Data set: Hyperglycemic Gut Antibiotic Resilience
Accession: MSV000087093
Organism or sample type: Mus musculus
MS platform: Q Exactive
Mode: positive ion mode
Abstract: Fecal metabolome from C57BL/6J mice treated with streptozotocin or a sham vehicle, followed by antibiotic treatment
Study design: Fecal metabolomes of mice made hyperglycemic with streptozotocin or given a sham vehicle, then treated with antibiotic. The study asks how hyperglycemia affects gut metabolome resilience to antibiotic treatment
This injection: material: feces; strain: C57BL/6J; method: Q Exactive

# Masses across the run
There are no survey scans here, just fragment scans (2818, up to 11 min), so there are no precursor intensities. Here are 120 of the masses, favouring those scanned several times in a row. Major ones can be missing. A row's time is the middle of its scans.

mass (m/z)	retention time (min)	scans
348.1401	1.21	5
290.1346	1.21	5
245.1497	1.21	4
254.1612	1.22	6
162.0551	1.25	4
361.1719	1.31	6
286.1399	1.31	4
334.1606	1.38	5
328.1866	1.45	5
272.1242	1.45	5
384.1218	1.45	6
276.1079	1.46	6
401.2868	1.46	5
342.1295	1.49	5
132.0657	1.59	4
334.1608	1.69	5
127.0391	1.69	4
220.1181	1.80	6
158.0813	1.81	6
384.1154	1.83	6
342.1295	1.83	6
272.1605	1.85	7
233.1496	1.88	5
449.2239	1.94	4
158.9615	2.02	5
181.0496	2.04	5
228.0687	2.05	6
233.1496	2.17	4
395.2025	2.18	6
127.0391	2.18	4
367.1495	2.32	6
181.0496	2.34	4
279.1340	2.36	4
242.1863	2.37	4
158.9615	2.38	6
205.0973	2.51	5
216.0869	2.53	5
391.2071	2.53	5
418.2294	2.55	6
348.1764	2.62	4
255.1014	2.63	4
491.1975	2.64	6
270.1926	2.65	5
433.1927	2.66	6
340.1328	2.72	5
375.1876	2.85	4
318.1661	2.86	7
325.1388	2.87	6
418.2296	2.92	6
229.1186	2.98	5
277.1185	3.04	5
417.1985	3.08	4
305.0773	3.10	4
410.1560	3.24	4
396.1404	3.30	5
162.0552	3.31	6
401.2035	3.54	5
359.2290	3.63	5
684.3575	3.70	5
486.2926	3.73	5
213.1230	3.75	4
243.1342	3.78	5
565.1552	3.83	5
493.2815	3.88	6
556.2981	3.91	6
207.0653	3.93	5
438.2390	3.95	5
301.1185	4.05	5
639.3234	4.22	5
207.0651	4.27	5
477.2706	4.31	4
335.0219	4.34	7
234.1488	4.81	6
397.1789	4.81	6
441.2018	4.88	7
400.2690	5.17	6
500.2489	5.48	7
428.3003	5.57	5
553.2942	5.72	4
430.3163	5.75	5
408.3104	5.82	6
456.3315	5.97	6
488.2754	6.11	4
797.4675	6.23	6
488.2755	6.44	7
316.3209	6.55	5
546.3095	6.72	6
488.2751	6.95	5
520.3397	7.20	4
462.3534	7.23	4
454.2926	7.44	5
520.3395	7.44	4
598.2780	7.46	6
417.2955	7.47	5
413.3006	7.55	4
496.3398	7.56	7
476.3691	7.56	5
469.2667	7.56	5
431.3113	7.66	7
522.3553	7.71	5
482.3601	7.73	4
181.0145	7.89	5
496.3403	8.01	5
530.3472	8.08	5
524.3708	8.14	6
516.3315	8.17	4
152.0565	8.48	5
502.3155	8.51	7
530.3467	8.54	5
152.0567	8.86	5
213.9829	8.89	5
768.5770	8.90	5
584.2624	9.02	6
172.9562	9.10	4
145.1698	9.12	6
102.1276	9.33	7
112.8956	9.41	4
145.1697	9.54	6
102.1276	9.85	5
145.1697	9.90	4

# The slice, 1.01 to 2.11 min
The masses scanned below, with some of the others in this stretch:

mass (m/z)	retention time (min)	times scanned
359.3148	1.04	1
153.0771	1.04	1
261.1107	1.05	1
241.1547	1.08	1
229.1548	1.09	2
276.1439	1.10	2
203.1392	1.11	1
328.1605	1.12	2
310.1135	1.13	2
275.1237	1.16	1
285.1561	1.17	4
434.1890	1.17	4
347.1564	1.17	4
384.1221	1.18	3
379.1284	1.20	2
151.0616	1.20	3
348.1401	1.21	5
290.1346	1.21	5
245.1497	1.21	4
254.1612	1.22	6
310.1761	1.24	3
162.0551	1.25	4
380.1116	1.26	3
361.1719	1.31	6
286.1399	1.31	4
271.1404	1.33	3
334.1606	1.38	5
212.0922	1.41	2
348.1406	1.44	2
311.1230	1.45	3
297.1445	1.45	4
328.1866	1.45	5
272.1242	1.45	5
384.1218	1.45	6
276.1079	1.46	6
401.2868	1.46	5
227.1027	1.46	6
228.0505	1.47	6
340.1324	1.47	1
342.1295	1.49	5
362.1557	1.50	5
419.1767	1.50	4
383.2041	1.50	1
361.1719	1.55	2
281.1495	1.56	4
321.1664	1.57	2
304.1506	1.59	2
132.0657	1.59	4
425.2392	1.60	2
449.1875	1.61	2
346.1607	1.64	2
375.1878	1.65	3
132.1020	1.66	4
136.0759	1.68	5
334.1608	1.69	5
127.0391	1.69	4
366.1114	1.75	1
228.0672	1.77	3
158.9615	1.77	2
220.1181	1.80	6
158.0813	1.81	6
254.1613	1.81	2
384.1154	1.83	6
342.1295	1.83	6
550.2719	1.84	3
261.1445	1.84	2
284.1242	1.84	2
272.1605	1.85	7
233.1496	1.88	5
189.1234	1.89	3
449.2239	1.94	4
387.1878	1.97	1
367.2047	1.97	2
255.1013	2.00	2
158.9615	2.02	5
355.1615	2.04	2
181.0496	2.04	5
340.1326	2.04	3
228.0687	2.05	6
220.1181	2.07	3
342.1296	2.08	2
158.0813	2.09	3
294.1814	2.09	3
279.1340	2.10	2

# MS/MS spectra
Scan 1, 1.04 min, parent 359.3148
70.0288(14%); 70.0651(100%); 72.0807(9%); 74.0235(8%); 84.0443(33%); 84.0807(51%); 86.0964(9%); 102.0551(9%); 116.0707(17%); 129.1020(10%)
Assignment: Fragments with one fitting formula: 116.0707 C5H10NO2+, 102.0551 C4H8NO2+, 86.0964 C5H12N+, 84.0807 C5H10N+, 84.0443 C4H6NO+, 74.0235 C2H4NO2+, 72.0807 C4H10N+, 70.0651 C4H8N+, 70.0288 C3H4NO+. Possible markers: 84.0807 (lysine or pipecolate immonium), 84.0443 (glutamate or glutamine fragment), 70.0651 (proline immonium). No confident formula. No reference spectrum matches.

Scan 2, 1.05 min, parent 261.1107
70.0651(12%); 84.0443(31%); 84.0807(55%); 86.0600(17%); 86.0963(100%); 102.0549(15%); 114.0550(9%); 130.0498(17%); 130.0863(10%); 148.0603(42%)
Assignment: Fragments with one fitting formula: 130.0863 C6H12NO2+, 114.0550 C5H8NO2+, 102.0549 C4H8NO2+, 86.0963 C5H12N+, 86.0600 C4H8NO+, 84.0807 C5H10N+, 84.0443 C4H6NO+, 70.0651 C4H8N+. Possible markers: 86.0963 (leucine or isoleucine immonium), 84.0807 (lysine or pipecolate immonium), 84.0443 (glutamate or glutamine fragment). No confident formula. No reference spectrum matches.

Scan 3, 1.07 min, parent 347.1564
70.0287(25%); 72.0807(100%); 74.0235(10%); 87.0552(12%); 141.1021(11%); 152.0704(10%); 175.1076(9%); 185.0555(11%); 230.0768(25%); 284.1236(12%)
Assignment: C13H23N4O7+; most likely C13H22N4O7 as [M+H]+. No structure assigned. (p = 0.97).
Peak formulas, by exact mass:
284.1236 C12H18N3O5+
230.0768 C8H12N3O5+
185.0555 C7H9N2O4+
175.1076 C7H15N2O3+
152.0704 C8H10NO2+
141.1021 C7H13N2O+
87.0552 C3H7N2O+
74.0235 C2H4NO2+
72.0807 C4H10N+
70.0287 C3H4NO+

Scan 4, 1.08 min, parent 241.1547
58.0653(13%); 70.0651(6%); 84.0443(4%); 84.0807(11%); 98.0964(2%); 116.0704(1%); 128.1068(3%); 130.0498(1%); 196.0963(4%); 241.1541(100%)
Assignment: Composition C12H21N2O3+; not identified further. (p = 1.00).
Peak formulas, by exact mass:
241.1541 C12H21N2O3+ (precursor)
196.0963 C10H14NO3+
130.0498 C5H8NO3+
128.1068 C7H14NO+
116.0704 C5H10NO2+
98.0964 C6H12N+
84.0807 C5H10N+
84.0443 C4H6NO+
70.0651 C4H8N+
58.0653 C3H8N+

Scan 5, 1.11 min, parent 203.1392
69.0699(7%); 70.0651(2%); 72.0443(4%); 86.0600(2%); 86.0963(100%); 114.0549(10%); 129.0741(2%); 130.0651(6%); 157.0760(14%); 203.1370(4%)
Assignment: C9H19N2O3+; most likely C9H18N2O3 as [M+H]+. No structure assigned. (p = 0.96). Class: Carboxylic acids and derivatives.
Possible structures for C9H18N2O3 [M+H]+ (probability):
Ala-Ile, CCC(C)C(NC(=O)C(C)N)C(=O)O (0.23)
Ala-Leu, CC(C)CC(NC(=O)C(C)N)C(=O)O (0.04)
other (0.73)
Peak formulas, by exact mass:
203.1370 C9H19N2O3+ (precursor)
114.0549 C5H8NO2+
86.0963 C5H12N+
72.0443 C3H6NO+
69.0699 C5H9+

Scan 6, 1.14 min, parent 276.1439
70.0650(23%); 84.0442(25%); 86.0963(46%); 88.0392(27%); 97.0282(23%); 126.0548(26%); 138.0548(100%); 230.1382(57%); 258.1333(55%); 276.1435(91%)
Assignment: Composition C12H22NO6+; not identified further. (p = 1.00).
Peak formulas, by exact mass:
276.1435 C12H22NO6+ (precursor)
258.1333 C12H20NO5+
230.1382 C11H20NO4+
138.0548 C7H8NO2+
126.0548 C6H8NO2+
97.0282 C5H5O2+
88.0392 C3H6NO2+
86.0963 C5H12N+
84.0442 C4H6NO+
70.0650 C4H8N+

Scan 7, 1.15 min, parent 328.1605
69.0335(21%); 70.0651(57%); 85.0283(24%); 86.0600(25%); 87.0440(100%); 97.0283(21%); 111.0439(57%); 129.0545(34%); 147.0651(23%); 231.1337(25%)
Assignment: Composition C12H26NO9+; not identified further. (p = 0.99).
Peak formulas, by exact mass:
147.0651 C6H11O4+
129.0545 C6H9O3+
111.0439 C6H7O2+
97.0283 C5H5O2+
87.0440 C4H7O2+
85.0283 C4H5O2+
69.0335 C4H5O+

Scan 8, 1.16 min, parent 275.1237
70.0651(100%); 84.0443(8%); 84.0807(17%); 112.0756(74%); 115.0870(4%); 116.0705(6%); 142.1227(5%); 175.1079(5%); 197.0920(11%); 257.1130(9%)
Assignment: C11H19N2O6+; most likely C11H18N2O6 as [M+H]+. No structure assigned. (p = 0.97).
Possible structures for C11H18N2O6 [M+H]+ (probability):
CC(=O)NCCCC(NC(=O)CCC(=O)O)C(=O)O (in silico) (0.19)
CC(=O)NC(CCCNC(=O)CCC(=O)O)C(=O)O (in silico) (0.05)
other (0.76)
Peak formulas, by exact mass:
257.1130 C11H17N2O5+
197.0920 C9H13N2O3+
175.1079 C7H15N2O3+
142.1227 C8H16NO+
116.0705 C5H10NO2+
115.0870 C5H11N2O+
112.0756 C6H10NO+
84.0807 C5H10N+
84.0443 C4H6NO+
70.0651 C4H8N+

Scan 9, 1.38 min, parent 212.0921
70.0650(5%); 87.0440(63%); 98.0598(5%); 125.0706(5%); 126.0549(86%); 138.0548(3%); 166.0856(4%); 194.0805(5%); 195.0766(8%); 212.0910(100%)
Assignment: C10H14NO4+; most likely C10H13NO4 as [M+H]+. No structure assigned. (p = 0.88).
Possible structures for C10H13NO4 [M+H]+ (probability):
4-(3-hydroxy-2-methyl-4-oxo-1-pyridinyl)butanoic acid, Cc1c(O)c(=O)ccn1CCCC(=O)O (0.12)
4-[5-hydroxy-2-(hydroxymethyl)pyridin-1-ium-1-yl]butanoate, O=C([O-])CCC[n+]1cc(O)ccc1CO (0.04)
other (0.84)
Peak formulas, by exact mass:
212.0910 C10H14NO4+ (precursor)
194.0805 C10H12NO3+
166.0856 C9H12NO2+
138.0548 C7H8NO2+
126.0549 C6H8NO2+
98.0598 C5H8NO+
87.0440 C4H7O2+
70.0650 C4H8N+

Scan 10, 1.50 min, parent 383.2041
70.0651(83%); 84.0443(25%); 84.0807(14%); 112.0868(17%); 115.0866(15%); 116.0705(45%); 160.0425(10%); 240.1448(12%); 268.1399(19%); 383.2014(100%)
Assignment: C16H27N6O5+; most likely C16H26N6O5 as [M+H]+. No structure assigned. (p = 0.77).
Possible structures for C16H26N6O5 [M+H]+ (probability):
N=C(N)NCCCC(NC(=O)C1CCC(=O)N1)C(=O)N1CCCC1C(=O)O (in silico) (0.15)
other (0.85)
Peak formulas, by exact mass:
383.2014 C16H27N6O5+ (precursor)
268.1399 C11H18N5O3+
240.1448 C10H18N5O2+
116.0705 C5H10NO2+
115.0866 C5H11N2O+
112.0868 C5H10N3+
84.0807 C5H10N+
84.0443 C4H6NO+
70.0651 C4H8N+

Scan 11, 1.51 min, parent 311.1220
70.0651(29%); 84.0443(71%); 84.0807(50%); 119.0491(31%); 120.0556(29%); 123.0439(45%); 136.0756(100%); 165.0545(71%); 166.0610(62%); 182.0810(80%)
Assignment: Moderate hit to Glutamyltyrosine, NC(CCC(O)=NC(Cc1ccc(O)cc1)C(=O)O)C(=O)O; C14H18N2O6 as [M+H]+. The formula is firmer than the structure. Could also be alpha-Glutamyl-Tyrosine (NC(CCC(=O)O)C(=O)NC(Cc1ccc(O)cc1)C(=O)O).
Peak formulas, by exact mass:
182.0810 C9H12NO3+
165.0545 C9H9O3+
136.0756 C8H10NO+
123.0439 C7H7O2+
119.0491 C8H7O+
84.0443 C4H6NO+

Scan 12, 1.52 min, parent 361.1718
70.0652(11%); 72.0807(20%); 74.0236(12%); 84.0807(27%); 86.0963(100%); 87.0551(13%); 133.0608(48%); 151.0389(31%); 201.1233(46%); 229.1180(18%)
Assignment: C14H25N4O7+; most likely C14H24N4O7 as [M+H]+. No structure assigned. (p = 0.99).
Peak formulas, by exact mass:
229.1180 C10H17N2O4+
201.1233 C9H17N2O3+
151.0389 C8H7O3+
133.0608 C4H9N2O3+
87.0551 C3H7N2O+
86.0963 C5H12N+
84.0807 C5H10N+
74.0236 C2H4NO2+
72.0807 C4H10N+
70.0652 C4H8N+

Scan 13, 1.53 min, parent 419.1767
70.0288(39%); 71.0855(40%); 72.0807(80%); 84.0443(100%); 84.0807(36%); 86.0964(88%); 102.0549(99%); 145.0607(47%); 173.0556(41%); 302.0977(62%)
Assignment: C16H27N4O9+; most likely C16H26N4O9 as [M+H]+. No structure assigned. (p = 0.93).
Peak formulas, by exact mass:
302.0977 C11H16N3O7+
173.0556 C6H9N2O4+
145.0607 C5H9N2O3+
102.0549 C4H8NO2+
86.0964 C5H12N+
84.0807 C5H10N+
84.0443 C4H6NO+
72.0807 C4H10N+
71.0855 C5H11+
70.0288 C3H4NO+

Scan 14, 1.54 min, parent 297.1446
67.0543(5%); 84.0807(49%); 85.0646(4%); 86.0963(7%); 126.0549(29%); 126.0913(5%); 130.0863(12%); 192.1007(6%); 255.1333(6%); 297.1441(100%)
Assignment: C14H21N2O5+; most likely C14H20N2O5 as [M+H]+. No structure assigned. (p = 0.96).
Possible structures for C14H20N2O5 [M+H]+ (probability):
CC(=O)NC(CCCCn1cc(O)c(=O)cc1C)C(=O)O (in silico) (0.10)
CC(=O)NC(CCCCn1ccc(=O)c(O)c1C)C(=O)O (in silico) (0.07)
other (0.83)
Peak formulas, by exact mass:
297.1441 C14H21N2O5+ (precursor)
255.1333 C12H19N2O4+
192.1007 C11H14NO2+
130.0863 C6H12NO2+
126.0913 C7H12NO+
126.0549 C6H8NO2+
86.0963 C5H12N+
85.0646 C5H9O+
84.0807 C5H10N+
67.0543 C5H7+

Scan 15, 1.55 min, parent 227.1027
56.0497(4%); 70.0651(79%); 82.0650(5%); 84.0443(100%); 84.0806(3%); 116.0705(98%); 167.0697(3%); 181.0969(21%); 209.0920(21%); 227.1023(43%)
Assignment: Putatively PyroGlu-Pro (C10H14N2O4, [M+H]+): O=C1CCC(C(=O)N2CCCC2C(=O)O)N1.
Peak formulas, by exact mass:
227.1023 C10H15N2O4+ (precursor)
209.0920 C10H13N2O3+
181.0969 C9H13N2O2+
116.0705 C5H10NO2+
84.0806 C5H10N+
84.0443 C4H6NO+ from *C1CCC(=O)N1
70.0651 C4H8N+ pyrrolinium (proline/pyrrolidine immonium)
56.0497 C3H6N+

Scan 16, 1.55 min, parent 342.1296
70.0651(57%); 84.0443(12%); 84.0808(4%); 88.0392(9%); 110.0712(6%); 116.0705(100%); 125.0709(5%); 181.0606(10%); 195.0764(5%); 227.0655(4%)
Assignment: C14H20N3O7+; most likely C14H19N3O7 as [M+H]+. No structure assigned. (p = 0.91).
Possible structures (probability):
O=C(O)CC(NC(=O)C1CCC(=O)N1)C(=O)N1CCCC1C(=O)O as [M+H]+ (in silico) (0.21)
Glu-Asp-Pro, NC(CCC(=O)O)C(=O)NC(CC(=O)O)C(=O)N1CCCC1C(=O)O as [M+H-H2O]+ (0.03)
other (0.76)
Peak formulas, by exact mass:
227.0655 C9H11N2O5+
195.0764 C9H11N2O3+
181.0606 C8H9N2O3+
125.0709 C6H9N2O+
116.0705 C5H10NO2+
110.0712 C5H8N3+
88.0392 C3H6NO2+
84.0443 C4H6NO+
70.0651 C4H8N+

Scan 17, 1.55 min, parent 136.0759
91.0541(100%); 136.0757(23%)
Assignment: Composition C8H10NO+; not identified further. (p = 1.00). Class: Benzene and substituted derivatives.
Peak formulas, by exact mass:
136.0757 C8H10NO+ (precursor)
91.0541 C7H7+

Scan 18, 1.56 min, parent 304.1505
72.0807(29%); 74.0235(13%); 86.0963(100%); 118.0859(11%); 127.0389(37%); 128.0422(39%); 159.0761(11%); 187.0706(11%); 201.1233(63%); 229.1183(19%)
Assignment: C12H22N3O6+; most likely C12H21N3O6 as [M+H]+. No structure assigned. (p = 0.99).
Peak formulas, by exact mass:
229.1183 C10H17N2O4+
201.1233 C9H17N2O3+
187.0706 C7H11N2O4+
159.0761 C6H11N2O3+
127.0389 C6H7O3+
118.0859 C5H12NO2+
86.0963 C5H12N+
74.0235 C2H4NO2+
72.0807 C4H10N+

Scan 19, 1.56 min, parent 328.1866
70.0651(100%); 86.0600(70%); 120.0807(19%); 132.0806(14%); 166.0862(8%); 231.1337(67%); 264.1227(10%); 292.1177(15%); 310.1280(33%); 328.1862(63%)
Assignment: C15H26N3O5+; most likely C15H25N3O5 as [M+H]+. No structure assigned. (p = 0.94).
Possible structures for C15H25N3O5 [M+H]+ (probability):
CC(C)C(NC(=O)C1CC(O)CN1C(=O)C1CCCN1)C(=O)O (in silico) (0.15)
other (0.85)
Peak formulas, by exact mass:
328.1862 C15H26N3O5+ (precursor)
264.1227 C14H18NO4+
231.1337 C10H19N2O4+
166.0862 C9H12NO2+
132.0806 C9H10N+
120.0807 C8H10N+
86.0600 C4H8NO+
70.0651 C4H8N+

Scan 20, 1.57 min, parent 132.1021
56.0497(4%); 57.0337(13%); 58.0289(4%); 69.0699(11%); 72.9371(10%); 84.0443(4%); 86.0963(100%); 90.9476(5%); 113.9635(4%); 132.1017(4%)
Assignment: Composition C6H14NO2+; not identified further. May be an in-source fragment. (p = 1.00).
Peak formulas, by exact mass:
132.1017 C6H14NO2+ (precursor)
86.0963 C5H12N+
84.0443 C4H6NO+
69.0699 C5H9+
57.0337 C3H5O+
56.0497 C3H6N+

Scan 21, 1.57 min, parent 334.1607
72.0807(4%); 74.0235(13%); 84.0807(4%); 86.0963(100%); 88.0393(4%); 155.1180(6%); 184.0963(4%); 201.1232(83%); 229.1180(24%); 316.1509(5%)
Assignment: C13H24N3O7+; most likely C13H23N3O7 as [M+H]+. No structure assigned. (p = 1.00).
Peak formulas, by exact mass:
316.1509 C13H22N3O6+
229.1180 C10H17N2O4+
201.1232 C9H17N2O3+
184.0963 C9H14NO3+
155.1180 C8H15N2O+
88.0393 C3H6NO2+
86.0963 C5H12N+
84.0807 C5H10N+
74.0235 C2H4NO2+

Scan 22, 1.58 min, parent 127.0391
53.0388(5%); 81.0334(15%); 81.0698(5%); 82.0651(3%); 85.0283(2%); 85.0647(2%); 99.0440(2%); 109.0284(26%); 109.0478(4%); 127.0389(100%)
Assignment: Composition C6H7O3+; not identified further. (p = 1.00).
Peak formulas, by exact mass:
127.0389 C6H7O3+ (precursor)
109.0284 C6H5O2+
99.0440 C5H7O2+
85.0283 C4H5O2+
81.0334 C5H5O+
53.0388 C4H5+

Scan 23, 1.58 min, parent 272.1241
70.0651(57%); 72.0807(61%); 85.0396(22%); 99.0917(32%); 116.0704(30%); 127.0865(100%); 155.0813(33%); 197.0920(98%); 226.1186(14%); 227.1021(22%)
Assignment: Composition C11H18N3O5+; not identified further. (p = 0.97).
Peak formulas, by exact mass:
227.1021 C10H15N2O4+
226.1186 C10H16N3O3+
197.0920 C9H13N2O3+
155.0813 C7H11N2O2+
127.0865 C6H11N2O+
116.0704 C5H10NO2+
99.0917 C5H11N2+
85.0396 C3H5N2O+
72.0807 C4H10N+
70.0651 C4H8N+

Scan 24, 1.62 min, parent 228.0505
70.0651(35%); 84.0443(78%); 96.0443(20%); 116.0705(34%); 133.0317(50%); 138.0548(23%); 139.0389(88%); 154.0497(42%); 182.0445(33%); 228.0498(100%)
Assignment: Best ion formula, uncertain: C9H10NO6+. (p = 0.76).
Peak formulas, by exact mass:
228.0498 C9H10NO6+ (precursor)
182.0445 C8H8NO4+
154.0497 C7H8NO3+
139.0389 C7H7O3+
138.0548 C7H8NO2+
96.0443 C5H6NO+
84.0443 C4H6NO+

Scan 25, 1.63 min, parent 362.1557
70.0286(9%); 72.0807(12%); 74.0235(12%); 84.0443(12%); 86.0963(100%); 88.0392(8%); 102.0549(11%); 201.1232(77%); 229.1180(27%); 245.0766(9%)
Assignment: C14H24N3O8+; most likely C14H23N3O8 as [M+H]+. No structure assigned. (p = 0.98). Class: Peptidomimetics.
Possible structures for C14H23N3O8 [M+H]+ (probability):
Asp-Ile-Asp, CCC(C)C(NC(=O)C(N)CC(=O)O)C(=O)NC(CC(=O)O)C(=O)O (0.10)
Asp-Leu-Asp, CC(C)CC(NC(=O)C(N)CC(=O)O)C(=O)NC(CC(=O)O)C(=O)O (0.08)
CC(C)CC(NC(=O)CC(N)C(=O)O)C(=O)NC(CC(=O)O)C(=O)O (in silico) (0.04)
other (0.78)
Peak formulas, by exact mass:
245.0766 C9H13N2O6+
229.1180 C10H17N2O4+
201.1232 C9H17N2O3+
102.0549 C4H8NO2+
88.0392 C3H6NO2+
86.0963 C5H12N+
84.0443 C4H6NO+
74.0235 C2H4NO2+
72.0807 C4H10N+
70.0286 C3H4NO+

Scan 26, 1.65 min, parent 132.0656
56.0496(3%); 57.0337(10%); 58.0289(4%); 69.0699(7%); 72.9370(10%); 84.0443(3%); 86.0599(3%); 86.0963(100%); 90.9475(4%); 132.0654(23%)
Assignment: Best ion formula, uncertain: C5H10NO3+. Much of the strong signal is not assigned to this ion.

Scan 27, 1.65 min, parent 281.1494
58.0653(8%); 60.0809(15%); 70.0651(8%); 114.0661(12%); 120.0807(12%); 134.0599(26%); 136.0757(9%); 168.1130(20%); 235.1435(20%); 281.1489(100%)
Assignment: Tentatively C[N+](C)(C)CC(=O)NC(Cc1ccc(O)cc1)C(=O)O (C14H21N2O4, [M]+). (p = 0.67).
Possible structures for C14H21N2O4 [M]+ (probability):
C[N+](C)(C)CC(=O)NC(Cc1ccc(O)cc1)C(=O)O (0.67)
other (0.33)
Peak formulas, by exact mass:
281.1489 C14H21N2O4+ (precursor)
235.1435 C13H19N2O2+
136.0757 C8H10NO+
134.0599 C8H8NO+
120.0807 C8H10N+
70.0651 C4H8N+
60.0809 C3H10N+
58.0653 C3H8N+

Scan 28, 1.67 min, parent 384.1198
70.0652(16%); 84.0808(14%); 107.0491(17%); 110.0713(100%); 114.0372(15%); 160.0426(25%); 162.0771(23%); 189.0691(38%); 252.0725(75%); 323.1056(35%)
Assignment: Best ion formula, uncertain: C16H22N3O6S+. This scan alone may not settle the call. (p = 0.64).
Possible structures for C16H21N3O6S [M+H]+ (probability):
amoxicilloic acid, CC1(C)SC(C(NC(=O)C(N)c2ccc(O)cc2)C(=O)O)NC1C(=O)O (0.17)
other (0.83)
Peak formulas, by exact mass:
323.1056 C15H19N2O4S+
160.0426 C6H10NO2S+
114.0372 C5H8NS+
110.0713 C5H8N3+
107.0491 C7H7O+
84.0808 C5H10N+
70.0652 C4H8N+

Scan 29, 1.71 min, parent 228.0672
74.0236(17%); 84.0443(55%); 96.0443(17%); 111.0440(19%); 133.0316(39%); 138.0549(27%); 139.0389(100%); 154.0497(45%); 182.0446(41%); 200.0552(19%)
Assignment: Fragments with one fitting formula: 84.0443 C4H6NO+, 74.0236 C2H4NO2+. Possible markers: 84.0443 (glutamate or glutamine fragment). No confident formula. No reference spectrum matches.

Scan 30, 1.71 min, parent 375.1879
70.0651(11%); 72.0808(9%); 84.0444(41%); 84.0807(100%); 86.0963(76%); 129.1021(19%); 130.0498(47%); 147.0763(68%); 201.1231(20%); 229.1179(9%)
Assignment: Tentatively Leu-Asp-Gln, CC(C)CC(N)C(=O)NC(CC(=O)O)C(=O)NC(CCC(N)=O)C(=O)O or a related isomer (C15H26N4O7, [M+H]+). (p = 0.51).
Peak formulas, by exact mass:
229.1179 C10H17N2O4+
201.1231 C9H17N2O3+
147.0763 C5H11N2O3+
130.0498 C5H8NO3+
129.1021 C6H13N2O+
86.0963 C5H12N+
84.0807 C5H10N+
84.0444 C4H6NO+
72.0808 C4H10N+
70.0651 C4H8N+

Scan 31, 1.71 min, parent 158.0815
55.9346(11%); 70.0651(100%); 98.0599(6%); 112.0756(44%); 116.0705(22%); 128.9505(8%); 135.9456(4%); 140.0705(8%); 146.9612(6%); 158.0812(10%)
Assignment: Likely N-acetylproline, CC(=O)N1CCCC1C(=O)O (C7H11NO3, [M+H]+). (p = 0.84).
Possible structures for C7H11NO3 [M+H]+ (probability):
N-acetylproline, CC(=O)N1CCCC1C(=O)O (0.84)
other (0.16)
Peak formulas, by exact mass:
158.0812 C7H12NO3+ (precursor)
140.0705 C7H10NO2+
116.0705 C5H10NO2+
112.0756 C6H10NO+
98.0599 C5H8NO+
70.0651 C4H8N+ pyrrolinium (proline/pyrrolidine immonium)

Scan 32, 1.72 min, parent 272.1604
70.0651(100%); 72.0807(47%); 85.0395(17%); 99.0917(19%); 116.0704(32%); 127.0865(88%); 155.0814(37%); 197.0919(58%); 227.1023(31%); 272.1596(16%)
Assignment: Best ion formula, uncertain: C12H22N3O4+. (p = 0.59).
Peak formulas, by exact mass:
272.1596 C12H22N3O4+ (precursor)
227.1023 C10H15N2O4+
197.0919 C9H13N2O3+
155.0814 C7H11N2O2+
127.0865 C6H11N2O+
116.0704 C5H10NO2+
99.0917 C5H11N2+
85.0395 C3H5N2O+
72.0807 C4H10N+
70.0651 C4H8N+

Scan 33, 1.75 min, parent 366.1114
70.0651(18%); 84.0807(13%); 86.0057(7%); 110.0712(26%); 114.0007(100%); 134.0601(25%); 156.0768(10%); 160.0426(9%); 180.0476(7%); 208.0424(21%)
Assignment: Formula C16H19N3O5S, ion [M+H]+. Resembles Amoxicillin (CC1(C)SC2C(NC(=O)C(N)c3ccc(O)cc3)C(=O)N2C1C(=O)O) but not peak for peak; possibly an isomer.
Peak formulas, by exact mass:
208.0424 C10H10NO2S+
180.0476 C9H10NOS+
160.0426 C6H10NO2S+
134.0601 C8H8NO+
114.0007 C4H4NOS+
86.0057 C3H4NS+
70.0651 C4H8N+

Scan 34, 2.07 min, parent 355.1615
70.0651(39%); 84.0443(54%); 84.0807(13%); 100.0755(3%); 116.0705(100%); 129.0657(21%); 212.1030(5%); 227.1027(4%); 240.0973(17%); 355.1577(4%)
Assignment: C15H23N4O6+; most likely C15H22N4O6 as [M+H]+. No structure assigned. (p = 0.98).
Possible structures for C15H22N4O6 [M+H]+ (probability):
NC(=O)CCC(NC(=O)C1CCC(=O)N1)C(=O)N1CCCC1C(=O)O (in silico) (0.22)
other (0.78)
Peak formulas, by exact mass:
355.1577 C15H23N4O6+ (precursor)
240.0973 C10H14N3O4+
227.1027 C10H15N2O4+
212.1030 C9H14N3O3+
129.0657 C5H9N2O2+
116.0705 C5H10NO2+
84.0807 C5H10N+
84.0443 C4H6NO+
70.0651 C4H8N+

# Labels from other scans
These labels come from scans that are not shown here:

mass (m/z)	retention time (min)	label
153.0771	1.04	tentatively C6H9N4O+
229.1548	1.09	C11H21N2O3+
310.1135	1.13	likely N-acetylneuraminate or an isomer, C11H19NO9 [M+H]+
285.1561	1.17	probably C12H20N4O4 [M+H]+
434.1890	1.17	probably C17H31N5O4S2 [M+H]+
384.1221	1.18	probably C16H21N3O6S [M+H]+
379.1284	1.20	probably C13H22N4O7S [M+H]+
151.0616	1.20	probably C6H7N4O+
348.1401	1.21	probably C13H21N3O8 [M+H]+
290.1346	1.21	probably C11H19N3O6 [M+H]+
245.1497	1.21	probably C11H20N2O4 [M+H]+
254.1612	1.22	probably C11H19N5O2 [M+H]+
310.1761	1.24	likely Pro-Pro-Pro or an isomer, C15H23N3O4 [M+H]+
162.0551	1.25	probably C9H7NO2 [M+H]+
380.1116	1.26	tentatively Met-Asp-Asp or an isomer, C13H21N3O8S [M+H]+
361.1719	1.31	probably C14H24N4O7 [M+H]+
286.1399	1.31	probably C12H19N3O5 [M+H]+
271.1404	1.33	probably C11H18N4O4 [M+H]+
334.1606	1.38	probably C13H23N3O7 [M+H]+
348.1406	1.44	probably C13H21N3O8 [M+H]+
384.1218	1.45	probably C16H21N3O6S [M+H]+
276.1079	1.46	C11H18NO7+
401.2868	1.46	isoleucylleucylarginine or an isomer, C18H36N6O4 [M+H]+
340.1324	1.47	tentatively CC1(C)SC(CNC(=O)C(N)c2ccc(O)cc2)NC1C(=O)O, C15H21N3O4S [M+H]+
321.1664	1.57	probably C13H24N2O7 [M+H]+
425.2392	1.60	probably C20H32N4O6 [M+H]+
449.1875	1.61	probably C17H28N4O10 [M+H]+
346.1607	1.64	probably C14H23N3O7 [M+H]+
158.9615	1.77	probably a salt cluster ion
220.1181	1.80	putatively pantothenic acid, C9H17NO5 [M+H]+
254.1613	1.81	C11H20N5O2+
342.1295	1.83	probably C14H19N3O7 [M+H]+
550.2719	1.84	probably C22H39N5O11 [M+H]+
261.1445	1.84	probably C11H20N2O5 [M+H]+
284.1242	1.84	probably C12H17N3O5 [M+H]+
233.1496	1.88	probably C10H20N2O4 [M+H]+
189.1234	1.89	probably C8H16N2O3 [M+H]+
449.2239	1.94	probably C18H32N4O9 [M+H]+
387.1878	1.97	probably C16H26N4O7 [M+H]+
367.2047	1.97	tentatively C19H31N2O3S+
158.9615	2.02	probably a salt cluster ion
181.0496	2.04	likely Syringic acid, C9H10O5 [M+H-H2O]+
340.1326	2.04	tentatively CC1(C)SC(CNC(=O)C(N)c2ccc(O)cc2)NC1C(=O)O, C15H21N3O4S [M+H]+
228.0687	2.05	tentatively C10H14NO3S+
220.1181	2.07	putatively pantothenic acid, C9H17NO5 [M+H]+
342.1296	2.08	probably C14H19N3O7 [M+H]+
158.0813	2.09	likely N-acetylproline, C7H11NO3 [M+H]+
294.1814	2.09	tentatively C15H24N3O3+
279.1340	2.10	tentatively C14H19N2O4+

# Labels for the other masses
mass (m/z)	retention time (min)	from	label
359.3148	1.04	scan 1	unknown
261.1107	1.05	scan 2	unknown
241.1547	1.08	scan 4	C12H21N2O3+
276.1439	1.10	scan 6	C12H22NO6+
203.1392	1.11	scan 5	probably C9H18N2O3 [M+H]+
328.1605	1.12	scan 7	C12H26NO9+
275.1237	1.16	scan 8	probably C11H18N2O6 [M+H]+
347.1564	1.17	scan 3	probably C13H22N4O7 [M+H]+
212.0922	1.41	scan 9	probably C10H13NO4 [M+H]+
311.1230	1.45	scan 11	tentatively Glutamyltyrosine or an isomer, C14H18N2O6 [M+H]+
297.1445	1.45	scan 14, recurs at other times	probably C14H20N2O5 [M+H]+ (perhaps background, or a peak's tail)
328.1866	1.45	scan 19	probably C15H25N3O5 [M+H]+
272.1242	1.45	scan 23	C11H18N3O5+
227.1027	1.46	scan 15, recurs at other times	putatively PyroGlu-Pro, C10H14N2O4 [M+H]+ (perhaps background, or a peak's tail)
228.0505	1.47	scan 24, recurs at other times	tentatively C9H10NO6+ (perhaps background, or a peak's tail)
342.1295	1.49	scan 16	probably C14H19N3O7 [M+H]+
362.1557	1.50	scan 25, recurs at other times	probably C14H23N3O8 [M+H]+ (perhaps background, or a peak's tail)
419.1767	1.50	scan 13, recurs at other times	probably C16H26N4O9 [M+H]+ (perhaps background, or a peak's tail)
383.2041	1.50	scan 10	probably C16H26N6O5 [M+H]+
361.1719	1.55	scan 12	probably C14H24N4O7 [M+H]+
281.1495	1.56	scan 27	tentatively C[N+](C)(C)CC(=O)NC(Cc1ccc(O)cc1)C(=O)O, C14H21N2O4 [M]+
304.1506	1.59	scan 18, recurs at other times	probably C12H21N3O6 [M+H]+ (perhaps background, or a peak's tail)
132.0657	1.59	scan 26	tentatively C5H10NO3+ (the spectrum may be mixed)
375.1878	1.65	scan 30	tentatively Leu-Asp-Gln or an isomer, C15H26N4O7 [M+H]+
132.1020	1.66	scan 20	C6H14NO2+
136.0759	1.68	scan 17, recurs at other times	C8H10NO+ (perhaps background, or a peak's tail)
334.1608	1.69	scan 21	probably C13H23N3O7 [M+H]+
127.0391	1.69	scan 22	C6H7O3+
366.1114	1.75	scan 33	tentatively Amoxicillin or an isomer, C16H19N3O5S [M+H]+
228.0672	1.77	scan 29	unknown
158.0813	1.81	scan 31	likely N-acetylproline, C7H11NO3 [M+H]+
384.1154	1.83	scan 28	tentatively C16H22N3O6S+
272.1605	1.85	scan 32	tentatively C12H22N3O4+
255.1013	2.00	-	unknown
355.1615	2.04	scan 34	probably C15H22N4O6 [M+H]+